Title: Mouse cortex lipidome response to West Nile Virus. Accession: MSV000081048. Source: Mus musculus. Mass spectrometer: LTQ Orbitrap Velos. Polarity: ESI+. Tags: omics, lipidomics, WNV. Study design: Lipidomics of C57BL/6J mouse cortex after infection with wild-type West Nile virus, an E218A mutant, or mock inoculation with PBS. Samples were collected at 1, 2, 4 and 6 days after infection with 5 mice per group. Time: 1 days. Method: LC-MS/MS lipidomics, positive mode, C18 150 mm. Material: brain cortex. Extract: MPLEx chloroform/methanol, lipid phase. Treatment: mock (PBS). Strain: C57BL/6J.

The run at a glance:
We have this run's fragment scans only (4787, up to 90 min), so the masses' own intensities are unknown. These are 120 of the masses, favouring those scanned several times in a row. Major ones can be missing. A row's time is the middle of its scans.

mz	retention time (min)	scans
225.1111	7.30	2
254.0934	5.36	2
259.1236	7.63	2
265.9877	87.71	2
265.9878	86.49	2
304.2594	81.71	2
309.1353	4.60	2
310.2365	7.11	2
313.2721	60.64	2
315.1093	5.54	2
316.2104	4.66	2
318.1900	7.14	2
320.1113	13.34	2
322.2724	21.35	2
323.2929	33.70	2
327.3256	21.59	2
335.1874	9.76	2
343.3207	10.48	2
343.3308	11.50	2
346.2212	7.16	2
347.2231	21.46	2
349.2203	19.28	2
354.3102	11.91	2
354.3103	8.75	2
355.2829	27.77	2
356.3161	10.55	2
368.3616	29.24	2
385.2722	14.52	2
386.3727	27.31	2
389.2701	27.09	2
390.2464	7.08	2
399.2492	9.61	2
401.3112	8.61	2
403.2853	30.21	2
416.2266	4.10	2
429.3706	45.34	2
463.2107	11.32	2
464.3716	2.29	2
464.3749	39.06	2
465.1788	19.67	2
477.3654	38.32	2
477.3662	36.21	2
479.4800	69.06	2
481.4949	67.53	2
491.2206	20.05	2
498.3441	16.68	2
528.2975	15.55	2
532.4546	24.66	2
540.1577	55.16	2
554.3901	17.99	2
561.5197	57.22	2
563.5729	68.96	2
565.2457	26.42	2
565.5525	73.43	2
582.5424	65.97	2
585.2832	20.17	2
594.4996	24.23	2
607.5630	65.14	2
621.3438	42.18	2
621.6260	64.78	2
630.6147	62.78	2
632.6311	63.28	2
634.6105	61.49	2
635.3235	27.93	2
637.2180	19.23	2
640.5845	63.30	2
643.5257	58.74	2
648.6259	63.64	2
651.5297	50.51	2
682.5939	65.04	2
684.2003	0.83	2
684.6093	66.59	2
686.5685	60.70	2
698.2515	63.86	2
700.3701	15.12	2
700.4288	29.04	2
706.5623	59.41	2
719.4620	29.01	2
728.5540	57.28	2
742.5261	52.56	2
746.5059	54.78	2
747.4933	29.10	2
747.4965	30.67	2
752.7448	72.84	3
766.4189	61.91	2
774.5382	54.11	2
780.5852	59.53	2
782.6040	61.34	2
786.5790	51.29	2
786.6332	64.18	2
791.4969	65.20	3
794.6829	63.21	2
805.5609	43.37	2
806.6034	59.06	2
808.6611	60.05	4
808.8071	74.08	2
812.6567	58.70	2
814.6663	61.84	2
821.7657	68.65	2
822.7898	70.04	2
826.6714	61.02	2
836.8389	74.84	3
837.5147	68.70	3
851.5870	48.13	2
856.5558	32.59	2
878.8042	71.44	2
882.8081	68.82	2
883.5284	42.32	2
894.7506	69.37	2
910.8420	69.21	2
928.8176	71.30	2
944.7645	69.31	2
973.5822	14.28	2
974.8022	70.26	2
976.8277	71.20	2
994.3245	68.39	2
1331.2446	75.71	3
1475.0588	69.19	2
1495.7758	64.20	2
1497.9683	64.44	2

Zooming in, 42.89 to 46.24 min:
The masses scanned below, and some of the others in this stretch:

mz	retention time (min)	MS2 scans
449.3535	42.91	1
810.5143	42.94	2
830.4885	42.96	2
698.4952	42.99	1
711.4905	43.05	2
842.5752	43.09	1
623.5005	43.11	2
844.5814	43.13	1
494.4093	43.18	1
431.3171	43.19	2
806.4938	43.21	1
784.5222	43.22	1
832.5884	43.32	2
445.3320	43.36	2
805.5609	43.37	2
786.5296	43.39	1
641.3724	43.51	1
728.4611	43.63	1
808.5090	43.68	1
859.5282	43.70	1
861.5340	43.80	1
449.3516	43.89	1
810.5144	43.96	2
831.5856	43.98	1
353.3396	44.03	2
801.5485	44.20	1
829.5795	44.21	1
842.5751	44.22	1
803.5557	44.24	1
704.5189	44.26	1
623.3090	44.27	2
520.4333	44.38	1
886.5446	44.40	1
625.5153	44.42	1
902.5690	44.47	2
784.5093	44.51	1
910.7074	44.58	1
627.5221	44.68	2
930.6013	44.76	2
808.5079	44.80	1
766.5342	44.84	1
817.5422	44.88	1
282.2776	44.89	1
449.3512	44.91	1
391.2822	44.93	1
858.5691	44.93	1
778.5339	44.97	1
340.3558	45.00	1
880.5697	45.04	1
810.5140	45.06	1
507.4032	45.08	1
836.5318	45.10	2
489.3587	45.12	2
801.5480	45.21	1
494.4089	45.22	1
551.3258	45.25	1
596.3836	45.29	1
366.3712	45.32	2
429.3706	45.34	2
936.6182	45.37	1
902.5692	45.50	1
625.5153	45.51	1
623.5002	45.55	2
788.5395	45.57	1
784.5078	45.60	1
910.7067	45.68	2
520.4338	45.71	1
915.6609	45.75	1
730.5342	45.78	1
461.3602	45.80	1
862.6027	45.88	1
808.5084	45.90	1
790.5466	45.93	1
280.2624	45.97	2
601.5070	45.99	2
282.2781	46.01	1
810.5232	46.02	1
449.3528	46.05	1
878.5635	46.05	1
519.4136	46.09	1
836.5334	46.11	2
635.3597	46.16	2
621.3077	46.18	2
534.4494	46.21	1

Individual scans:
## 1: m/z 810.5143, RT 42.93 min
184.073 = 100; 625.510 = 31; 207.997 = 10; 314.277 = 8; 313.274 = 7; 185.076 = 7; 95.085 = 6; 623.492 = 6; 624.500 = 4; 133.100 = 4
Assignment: Best ion formula, uncertain: C44H75NO10P+. The selected precursor is its M+2 isotope peak.

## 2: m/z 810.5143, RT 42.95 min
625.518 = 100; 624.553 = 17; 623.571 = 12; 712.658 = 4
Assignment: Best ion formula, uncertain: C44H75NO10P+. The selected precursor is its M+2 isotope peak.

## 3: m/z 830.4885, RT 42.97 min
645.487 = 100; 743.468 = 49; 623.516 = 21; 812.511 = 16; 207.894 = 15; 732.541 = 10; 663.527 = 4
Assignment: Ion C44H74NNaO10P+, likely [M+Na]+ of C44H74NO10P; structure open. Likely class: Glycerophospholipids. This scan alone may not settle the call.

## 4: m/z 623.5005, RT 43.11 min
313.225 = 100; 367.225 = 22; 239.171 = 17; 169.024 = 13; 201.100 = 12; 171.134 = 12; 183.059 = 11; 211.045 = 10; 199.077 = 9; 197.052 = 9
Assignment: The ion is C41H67O4+. This scan alone may not settle the call. Much of the strong signal is not assigned to this ion.

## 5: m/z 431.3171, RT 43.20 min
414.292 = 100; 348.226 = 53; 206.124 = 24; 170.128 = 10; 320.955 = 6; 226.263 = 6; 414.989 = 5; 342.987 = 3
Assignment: Neutral losses: NH3 to 414.292. Small ions: 170.128 C8H16N3O+.

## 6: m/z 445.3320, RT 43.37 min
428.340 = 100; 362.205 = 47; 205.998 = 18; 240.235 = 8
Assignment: Best ion formula, uncertain: C28H45O4+. This scan alone may not settle the call. Much of the strong signal is not assigned to this ion.

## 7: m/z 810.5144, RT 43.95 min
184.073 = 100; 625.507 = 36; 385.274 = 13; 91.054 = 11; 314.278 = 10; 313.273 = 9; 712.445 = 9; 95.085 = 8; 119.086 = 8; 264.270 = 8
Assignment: Best ion formula, uncertain: C44H75NO10P+. The selected precursor is its M+2 isotope peak.

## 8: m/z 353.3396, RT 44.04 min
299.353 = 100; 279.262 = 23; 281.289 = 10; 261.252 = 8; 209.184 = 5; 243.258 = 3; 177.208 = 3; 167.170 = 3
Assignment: Best ion formula, uncertain: C23H45O2+. This scan alone may not settle the call. Much of the strong signal is not assigned to this ion.

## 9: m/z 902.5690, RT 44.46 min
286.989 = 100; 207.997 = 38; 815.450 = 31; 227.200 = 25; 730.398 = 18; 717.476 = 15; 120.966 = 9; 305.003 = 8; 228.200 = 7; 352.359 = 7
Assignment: Probably PI 38:5, C47H81O13P, as [M+NH4]+. Another ion of the same compound would help confirm this.
Peak assignments: 227.200 = C14H27O2+

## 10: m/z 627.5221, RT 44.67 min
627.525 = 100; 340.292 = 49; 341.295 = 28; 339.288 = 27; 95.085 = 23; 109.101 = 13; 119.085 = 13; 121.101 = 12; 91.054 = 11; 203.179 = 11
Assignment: Small ions: 121.101 C9H13+, 119.085 C9H11+, 109.101 C8H13+, 95.085 C7H11+, 91.054 C7H7+. Possible markers: 91.054 (benzyl or tropylium).

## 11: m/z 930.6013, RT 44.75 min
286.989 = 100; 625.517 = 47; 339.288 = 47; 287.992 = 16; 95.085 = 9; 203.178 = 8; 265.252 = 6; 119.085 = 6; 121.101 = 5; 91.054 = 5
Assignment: A weak lead: PI 40:5, C49H85O13P, [M+NH4]+.
Peak assignments: 91.054 = C7H7+; 95.085 = C7H11+; 119.085 = C9H11+; 121.101 = C9H13+; 203.178 = C15H23+; 265.252 = C18H33O+; 339.288 = C21H39O3+

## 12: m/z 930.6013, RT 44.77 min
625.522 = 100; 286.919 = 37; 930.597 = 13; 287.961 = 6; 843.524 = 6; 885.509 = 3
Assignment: Best ion formula, uncertain: C49H89NO13P+. This scan alone may not settle the call.

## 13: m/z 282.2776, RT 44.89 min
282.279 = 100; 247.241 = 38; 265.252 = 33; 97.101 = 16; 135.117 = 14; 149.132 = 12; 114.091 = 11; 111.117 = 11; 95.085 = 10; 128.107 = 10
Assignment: A weak lead: FA 18:1 amide, C18H35NO, [M+H]+.
Peak assignments: 95.085 = C7H11+; 97.101 = C7H13+; 111.117 = C8H15+; 114.091 = C6H12NO+; 128.107 = C7H14NO+; 135.117 = C10H15+; 149.132 = C11H17+; 247.241 = C18H31+ loss of H2O + NH3; 265.252 = C18H33O+ loss of NH3; 282.279 = C18H36NO+ precursor

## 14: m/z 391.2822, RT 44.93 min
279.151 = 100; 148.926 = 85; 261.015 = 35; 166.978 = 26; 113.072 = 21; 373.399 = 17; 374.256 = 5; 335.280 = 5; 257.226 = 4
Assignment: Best ion formula, uncertain: C24H39O4+. This scan alone may not settle the call. Much of the strong signal is not assigned to this ion.

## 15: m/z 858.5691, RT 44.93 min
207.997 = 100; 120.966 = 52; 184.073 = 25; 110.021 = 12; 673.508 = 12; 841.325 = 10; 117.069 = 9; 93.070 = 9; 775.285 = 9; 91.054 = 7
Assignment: Small ions: 117.069 C9H9+, 93.070 C7H9+, 91.054 C7H7+.

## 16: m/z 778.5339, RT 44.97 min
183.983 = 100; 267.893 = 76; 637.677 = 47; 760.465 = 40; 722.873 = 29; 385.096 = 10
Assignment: Best ion formula, uncertain: C44H77NO8P+. This scan alone may not settle the call. Much of the strong signal is not assigned to this ion.

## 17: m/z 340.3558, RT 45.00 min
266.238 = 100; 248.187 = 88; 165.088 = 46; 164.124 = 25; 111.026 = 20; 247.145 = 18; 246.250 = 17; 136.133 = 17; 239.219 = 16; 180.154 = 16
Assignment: Best ion formula, uncertain: C22H46NO+. This scan alone may not settle the call.

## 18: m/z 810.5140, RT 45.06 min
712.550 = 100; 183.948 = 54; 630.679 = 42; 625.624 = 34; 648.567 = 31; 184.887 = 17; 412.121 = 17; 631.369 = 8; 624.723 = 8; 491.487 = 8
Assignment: Best ion formula, uncertain: C44H75NO10P+. The selected precursor is its M+2 isotope peak.

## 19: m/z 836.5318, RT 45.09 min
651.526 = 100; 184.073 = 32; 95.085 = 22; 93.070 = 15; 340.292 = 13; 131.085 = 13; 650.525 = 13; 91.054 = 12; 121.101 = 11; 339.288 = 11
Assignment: Small ions: 131.085 C10H11+, 121.101 C9H13+, 95.085 C7H11+, 93.070 C7H9+, 91.054 C7H7+.

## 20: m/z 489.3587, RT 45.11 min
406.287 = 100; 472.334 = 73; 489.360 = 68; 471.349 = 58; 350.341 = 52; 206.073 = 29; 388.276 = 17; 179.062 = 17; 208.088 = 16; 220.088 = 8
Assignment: Neutral losses: NH3 to 472.334, H2O to 471.349. Tentative formulas, best first: C30H50ClN2O+ 0.13.

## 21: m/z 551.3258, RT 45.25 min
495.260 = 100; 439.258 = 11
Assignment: The ion is C34H48O4P+. This scan alone may not settle the call. Much of the strong signal is not assigned to this ion.

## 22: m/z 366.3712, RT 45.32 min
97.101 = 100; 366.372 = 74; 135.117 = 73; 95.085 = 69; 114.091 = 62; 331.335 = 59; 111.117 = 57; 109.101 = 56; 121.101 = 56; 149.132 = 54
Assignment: A weak lead: FA 24:1 amide, C24H47NO, [M+H]+.
Peak assignments: 95.085 = C7H11+; 97.101 = C7H13+; 109.101 = C8H13+; 111.117 = C8H15+; 114.091 = C6H12NO+; 121.101 = C9H13+; 135.117 = C10H15+; 149.132 = C11H17+; 331.335 = C24H43+ loss of H2O + NH3; 366.372 = C24H48NO+ precursor

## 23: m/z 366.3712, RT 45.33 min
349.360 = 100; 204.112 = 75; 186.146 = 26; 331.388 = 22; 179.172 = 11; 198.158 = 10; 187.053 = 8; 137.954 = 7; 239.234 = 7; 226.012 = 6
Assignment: The ion is C24H48NO+. This scan alone may not settle the call. Much of the strong signal is not assigned to this ion.

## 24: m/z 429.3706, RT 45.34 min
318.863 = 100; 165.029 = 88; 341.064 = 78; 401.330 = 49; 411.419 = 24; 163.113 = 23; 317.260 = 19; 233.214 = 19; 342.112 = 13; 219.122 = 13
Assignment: The ion is C29H49O2+. This scan alone may not settle the call. Much of the strong signal is not assigned to this ion.

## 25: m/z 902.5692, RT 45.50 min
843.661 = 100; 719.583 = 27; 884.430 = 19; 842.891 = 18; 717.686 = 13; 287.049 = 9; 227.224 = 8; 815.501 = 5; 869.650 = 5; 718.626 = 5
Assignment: Best ion formula, uncertain: C47H85NO13P+. This scan alone may not settle the call. Much of the strong signal is not assigned to this ion.

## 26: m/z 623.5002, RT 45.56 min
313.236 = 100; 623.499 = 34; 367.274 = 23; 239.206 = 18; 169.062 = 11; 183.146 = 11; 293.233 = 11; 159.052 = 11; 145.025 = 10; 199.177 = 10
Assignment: Ion C41H67O4+, likely [M+H-H2O]+ of C41H68O5; structure open. Likely class: Glycerolipids. This scan alone may not settle the call.
Peak assignments: 313.236 = C18H33O4+; 623.499 = C41H67O4+ precursor

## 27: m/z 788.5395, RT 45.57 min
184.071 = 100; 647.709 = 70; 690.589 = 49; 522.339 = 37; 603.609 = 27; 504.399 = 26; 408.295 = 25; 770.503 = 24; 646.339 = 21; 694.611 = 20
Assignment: Best ion formula, uncertain: C42H79NO10P+.

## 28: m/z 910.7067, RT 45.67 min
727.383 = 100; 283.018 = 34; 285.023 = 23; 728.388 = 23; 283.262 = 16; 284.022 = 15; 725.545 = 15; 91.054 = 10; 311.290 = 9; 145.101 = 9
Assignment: Small ions: 145.101 C11H13+, 91.054 C7H7+.

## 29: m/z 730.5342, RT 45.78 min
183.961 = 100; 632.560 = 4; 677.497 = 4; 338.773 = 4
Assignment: Best ion formula, uncertain: C40H77NO8P+. This scan alone may not settle the call. Much of the strong signal is not assigned to this ion.

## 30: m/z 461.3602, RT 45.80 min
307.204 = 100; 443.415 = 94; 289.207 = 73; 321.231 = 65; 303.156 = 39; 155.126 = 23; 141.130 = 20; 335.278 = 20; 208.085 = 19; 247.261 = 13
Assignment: Best ion formula, uncertain: C29H49O4+. This scan alone may not settle the call. Much of the strong signal is not assigned to this ion.

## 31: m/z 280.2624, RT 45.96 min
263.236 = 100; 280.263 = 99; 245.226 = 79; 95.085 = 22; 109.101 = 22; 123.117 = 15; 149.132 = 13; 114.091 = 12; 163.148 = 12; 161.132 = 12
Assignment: Probably FA 18:2 amide, C18H33NO, as [M+H]+.
Peak assignments: 95.085 = C7H11+; 109.101 = C8H13+; 114.091 = C6H12NO+; 123.117 = C9H15+; 149.132 = C11H17+; 163.148 = C12H19+; 245.226 = C18H29+ loss of H2O + NH3; 263.236 = C18H31O+ loss of NH3; 280.263 = C18H34NO+ precursor

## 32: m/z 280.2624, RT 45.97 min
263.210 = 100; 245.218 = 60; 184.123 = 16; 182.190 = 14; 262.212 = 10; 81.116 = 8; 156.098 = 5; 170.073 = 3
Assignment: Ion C18H34NO+, likely [M+H]+ of C18H33NO; structure open. Much of the strong signal is not assigned to this ion.

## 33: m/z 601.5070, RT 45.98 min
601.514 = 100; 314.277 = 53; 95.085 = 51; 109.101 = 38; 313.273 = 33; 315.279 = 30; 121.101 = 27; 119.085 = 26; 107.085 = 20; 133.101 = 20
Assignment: Small ions: 133.101 C10H13+, 121.101 C9H13+, 119.085 C9H11+, 109.101 C8H13+, 107.085 C8H11+, 95.085 C7H11+.

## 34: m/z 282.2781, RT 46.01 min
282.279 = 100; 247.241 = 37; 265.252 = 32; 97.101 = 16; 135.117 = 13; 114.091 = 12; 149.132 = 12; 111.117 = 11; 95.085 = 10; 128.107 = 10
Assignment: A weak lead: FA 18:1 amide, C18H35NO, [M+H]+.
Peak assignments: 95.085 = C7H11+; 97.101 = C7H13+; 111.117 = C8H15+; 114.091 = C6H12NO+; 128.107 = C7H14NO+; 135.117 = C10H15+; 149.132 = C11H17+; 247.241 = C18H31+ loss of H2O + NH3; 265.252 = C18H33O+ loss of NH3; 282.279 = C18H36NO+ precursor

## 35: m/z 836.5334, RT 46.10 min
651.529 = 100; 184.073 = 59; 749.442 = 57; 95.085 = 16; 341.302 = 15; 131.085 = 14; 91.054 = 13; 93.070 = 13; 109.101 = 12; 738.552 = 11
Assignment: Small ions: 131.085 C10H11+, 109.101 C8H13+, 95.085 C7H11+, 93.070 C7H9+, 91.054 C7H7+.

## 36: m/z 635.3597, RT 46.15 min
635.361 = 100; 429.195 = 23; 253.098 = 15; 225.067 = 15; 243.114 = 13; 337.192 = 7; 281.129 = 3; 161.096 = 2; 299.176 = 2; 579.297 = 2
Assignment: Tentative formulas, best first: C35H57O6P2+ 0.34.

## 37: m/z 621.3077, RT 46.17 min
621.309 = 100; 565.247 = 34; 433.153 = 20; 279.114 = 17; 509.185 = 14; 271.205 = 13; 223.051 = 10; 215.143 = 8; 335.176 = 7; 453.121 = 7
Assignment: Best ion formula, uncertain: C33H51O7P2+. This scan alone may not settle the call.
Peak assignments: 215.143 = C15H19O+; 223.051 = C11H12O3P+; 271.205 = C19H27O+; 279.114 = C15H20O3P+; 335.176 = C19H28O3P+; 433.153 = C19H31O7P2+; 453.121 = C21H27O7P2+; 509.185 = C25H35O7P2+; 565.247 = C29H43O7P2+ loss of C4H8; 621.309 = C33H51O7P2+ precursor

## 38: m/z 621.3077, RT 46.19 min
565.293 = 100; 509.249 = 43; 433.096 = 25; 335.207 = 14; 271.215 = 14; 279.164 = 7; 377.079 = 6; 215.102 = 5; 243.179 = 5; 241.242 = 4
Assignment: Best ion formula, uncertain: C33H51O7P2+. This scan alone may not settle the call.

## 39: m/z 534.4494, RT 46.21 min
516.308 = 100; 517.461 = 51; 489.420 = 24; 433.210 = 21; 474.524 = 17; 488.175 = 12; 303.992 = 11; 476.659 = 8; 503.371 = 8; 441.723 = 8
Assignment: Best ion formula, uncertain: C33H60NO4+. This scan alone may not settle the call. Much of the strong signal is not assigned to this ion.

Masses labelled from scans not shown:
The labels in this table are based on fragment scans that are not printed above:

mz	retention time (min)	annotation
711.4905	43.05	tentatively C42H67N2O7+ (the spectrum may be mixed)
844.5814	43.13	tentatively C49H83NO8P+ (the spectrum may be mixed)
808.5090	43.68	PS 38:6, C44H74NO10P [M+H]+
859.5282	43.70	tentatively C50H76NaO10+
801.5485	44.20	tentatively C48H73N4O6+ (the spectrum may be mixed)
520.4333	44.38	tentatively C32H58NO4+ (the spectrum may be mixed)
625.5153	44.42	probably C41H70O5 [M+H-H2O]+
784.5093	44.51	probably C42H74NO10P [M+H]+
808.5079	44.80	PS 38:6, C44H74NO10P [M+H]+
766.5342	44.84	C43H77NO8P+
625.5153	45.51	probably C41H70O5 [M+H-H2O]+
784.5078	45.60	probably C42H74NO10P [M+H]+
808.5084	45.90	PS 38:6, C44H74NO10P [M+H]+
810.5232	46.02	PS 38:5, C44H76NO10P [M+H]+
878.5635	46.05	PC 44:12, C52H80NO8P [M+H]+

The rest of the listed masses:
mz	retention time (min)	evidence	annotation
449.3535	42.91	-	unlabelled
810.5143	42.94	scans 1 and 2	perhaps an isotope peak of C44H75NO10P+
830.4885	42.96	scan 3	probably C44H74NO10P [M+Na]+
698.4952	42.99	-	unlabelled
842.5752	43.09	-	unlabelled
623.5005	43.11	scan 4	probably C41H67O4+ (the spectrum may be mixed)
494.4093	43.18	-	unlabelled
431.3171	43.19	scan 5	unlabelled
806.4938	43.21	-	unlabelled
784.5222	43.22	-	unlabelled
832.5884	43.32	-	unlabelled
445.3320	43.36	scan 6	tentatively C28H45O4+ (the spectrum may be mixed)
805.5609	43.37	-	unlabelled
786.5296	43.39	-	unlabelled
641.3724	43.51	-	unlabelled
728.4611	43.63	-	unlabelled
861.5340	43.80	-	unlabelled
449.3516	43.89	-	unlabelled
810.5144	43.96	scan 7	perhaps an isotope peak of C44H75NO10P+
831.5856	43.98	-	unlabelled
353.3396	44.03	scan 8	tentatively C23H45O2+ (the spectrum may be mixed)
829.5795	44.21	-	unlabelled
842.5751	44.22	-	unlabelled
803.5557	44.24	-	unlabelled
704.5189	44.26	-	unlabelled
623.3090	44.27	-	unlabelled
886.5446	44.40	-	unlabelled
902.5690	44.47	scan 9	likely PI 38:5, C47H81O13P [M+NH4]+
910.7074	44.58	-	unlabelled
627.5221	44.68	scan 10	unlabelled
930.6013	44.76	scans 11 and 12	tentatively PI 40:5, C49H85O13P [M+NH4]+
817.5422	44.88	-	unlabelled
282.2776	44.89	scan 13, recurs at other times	tentatively FA 18:1 amide, C18H35NO [M+H]+, usually a lab contaminant (perhaps background, or a peak's tail)
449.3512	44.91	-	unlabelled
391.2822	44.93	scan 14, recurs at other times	tentatively C24H39O4+ (the spectrum may be mixed) (perhaps background, or a peak's tail)
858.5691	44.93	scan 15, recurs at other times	unlabelled (perhaps background, or a peak's tail)
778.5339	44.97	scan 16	tentatively C44H77NO8P+ (the spectrum may be mixed)
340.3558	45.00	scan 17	tentatively C22H46NO+
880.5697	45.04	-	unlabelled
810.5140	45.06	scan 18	perhaps an isotope peak of C44H75NO10P+
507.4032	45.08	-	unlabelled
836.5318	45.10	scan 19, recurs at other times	unlabelled (perhaps background, or a peak's tail)
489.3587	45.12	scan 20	unlabelled
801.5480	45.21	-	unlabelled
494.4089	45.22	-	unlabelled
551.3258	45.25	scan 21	probably C34H48O4P+ (the spectrum may be mixed)
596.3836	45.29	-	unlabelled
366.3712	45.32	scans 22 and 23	tentatively FA 24:1 amide, C24H47NO [M+H]+, usually a lab contaminant
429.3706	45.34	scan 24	probably C29H49O2+ (the spectrum may be mixed)
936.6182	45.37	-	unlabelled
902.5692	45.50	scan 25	tentatively C47H85NO13P+ (the spectrum may be mixed)
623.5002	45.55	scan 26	probably C41H68O5 [M+H-H2O]+
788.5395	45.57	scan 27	tentatively C42H79NO10P+
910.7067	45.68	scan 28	unlabelled
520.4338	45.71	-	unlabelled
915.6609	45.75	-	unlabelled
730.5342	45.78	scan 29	tentatively C40H77NO8P+ (the spectrum may be mixed)
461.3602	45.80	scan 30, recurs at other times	tentatively C29H49O4+ (the spectrum may be mixed) (perhaps background, or a peak's tail)
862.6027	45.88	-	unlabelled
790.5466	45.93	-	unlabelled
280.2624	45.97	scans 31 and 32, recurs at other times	likely FA 18:2 amide, C18H33NO [M+H]+ (perhaps background, or a peak's tail)
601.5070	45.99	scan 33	unlabelled
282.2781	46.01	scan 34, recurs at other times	tentatively FA 18:1 amide, C18H35NO [M+H]+, usually a lab contaminant (perhaps background, or a peak's tail)
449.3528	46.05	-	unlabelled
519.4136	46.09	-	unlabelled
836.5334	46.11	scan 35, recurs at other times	unlabelled (perhaps background, or a peak's tail)
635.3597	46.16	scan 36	unlabelled
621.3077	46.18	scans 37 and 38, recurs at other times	tentatively C33H51O7P2+ (perhaps background, or a peak's tail)
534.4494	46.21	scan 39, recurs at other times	tentatively C33H60NO4+ (the spectrum may be mixed) (perhaps background, or a peak's tail)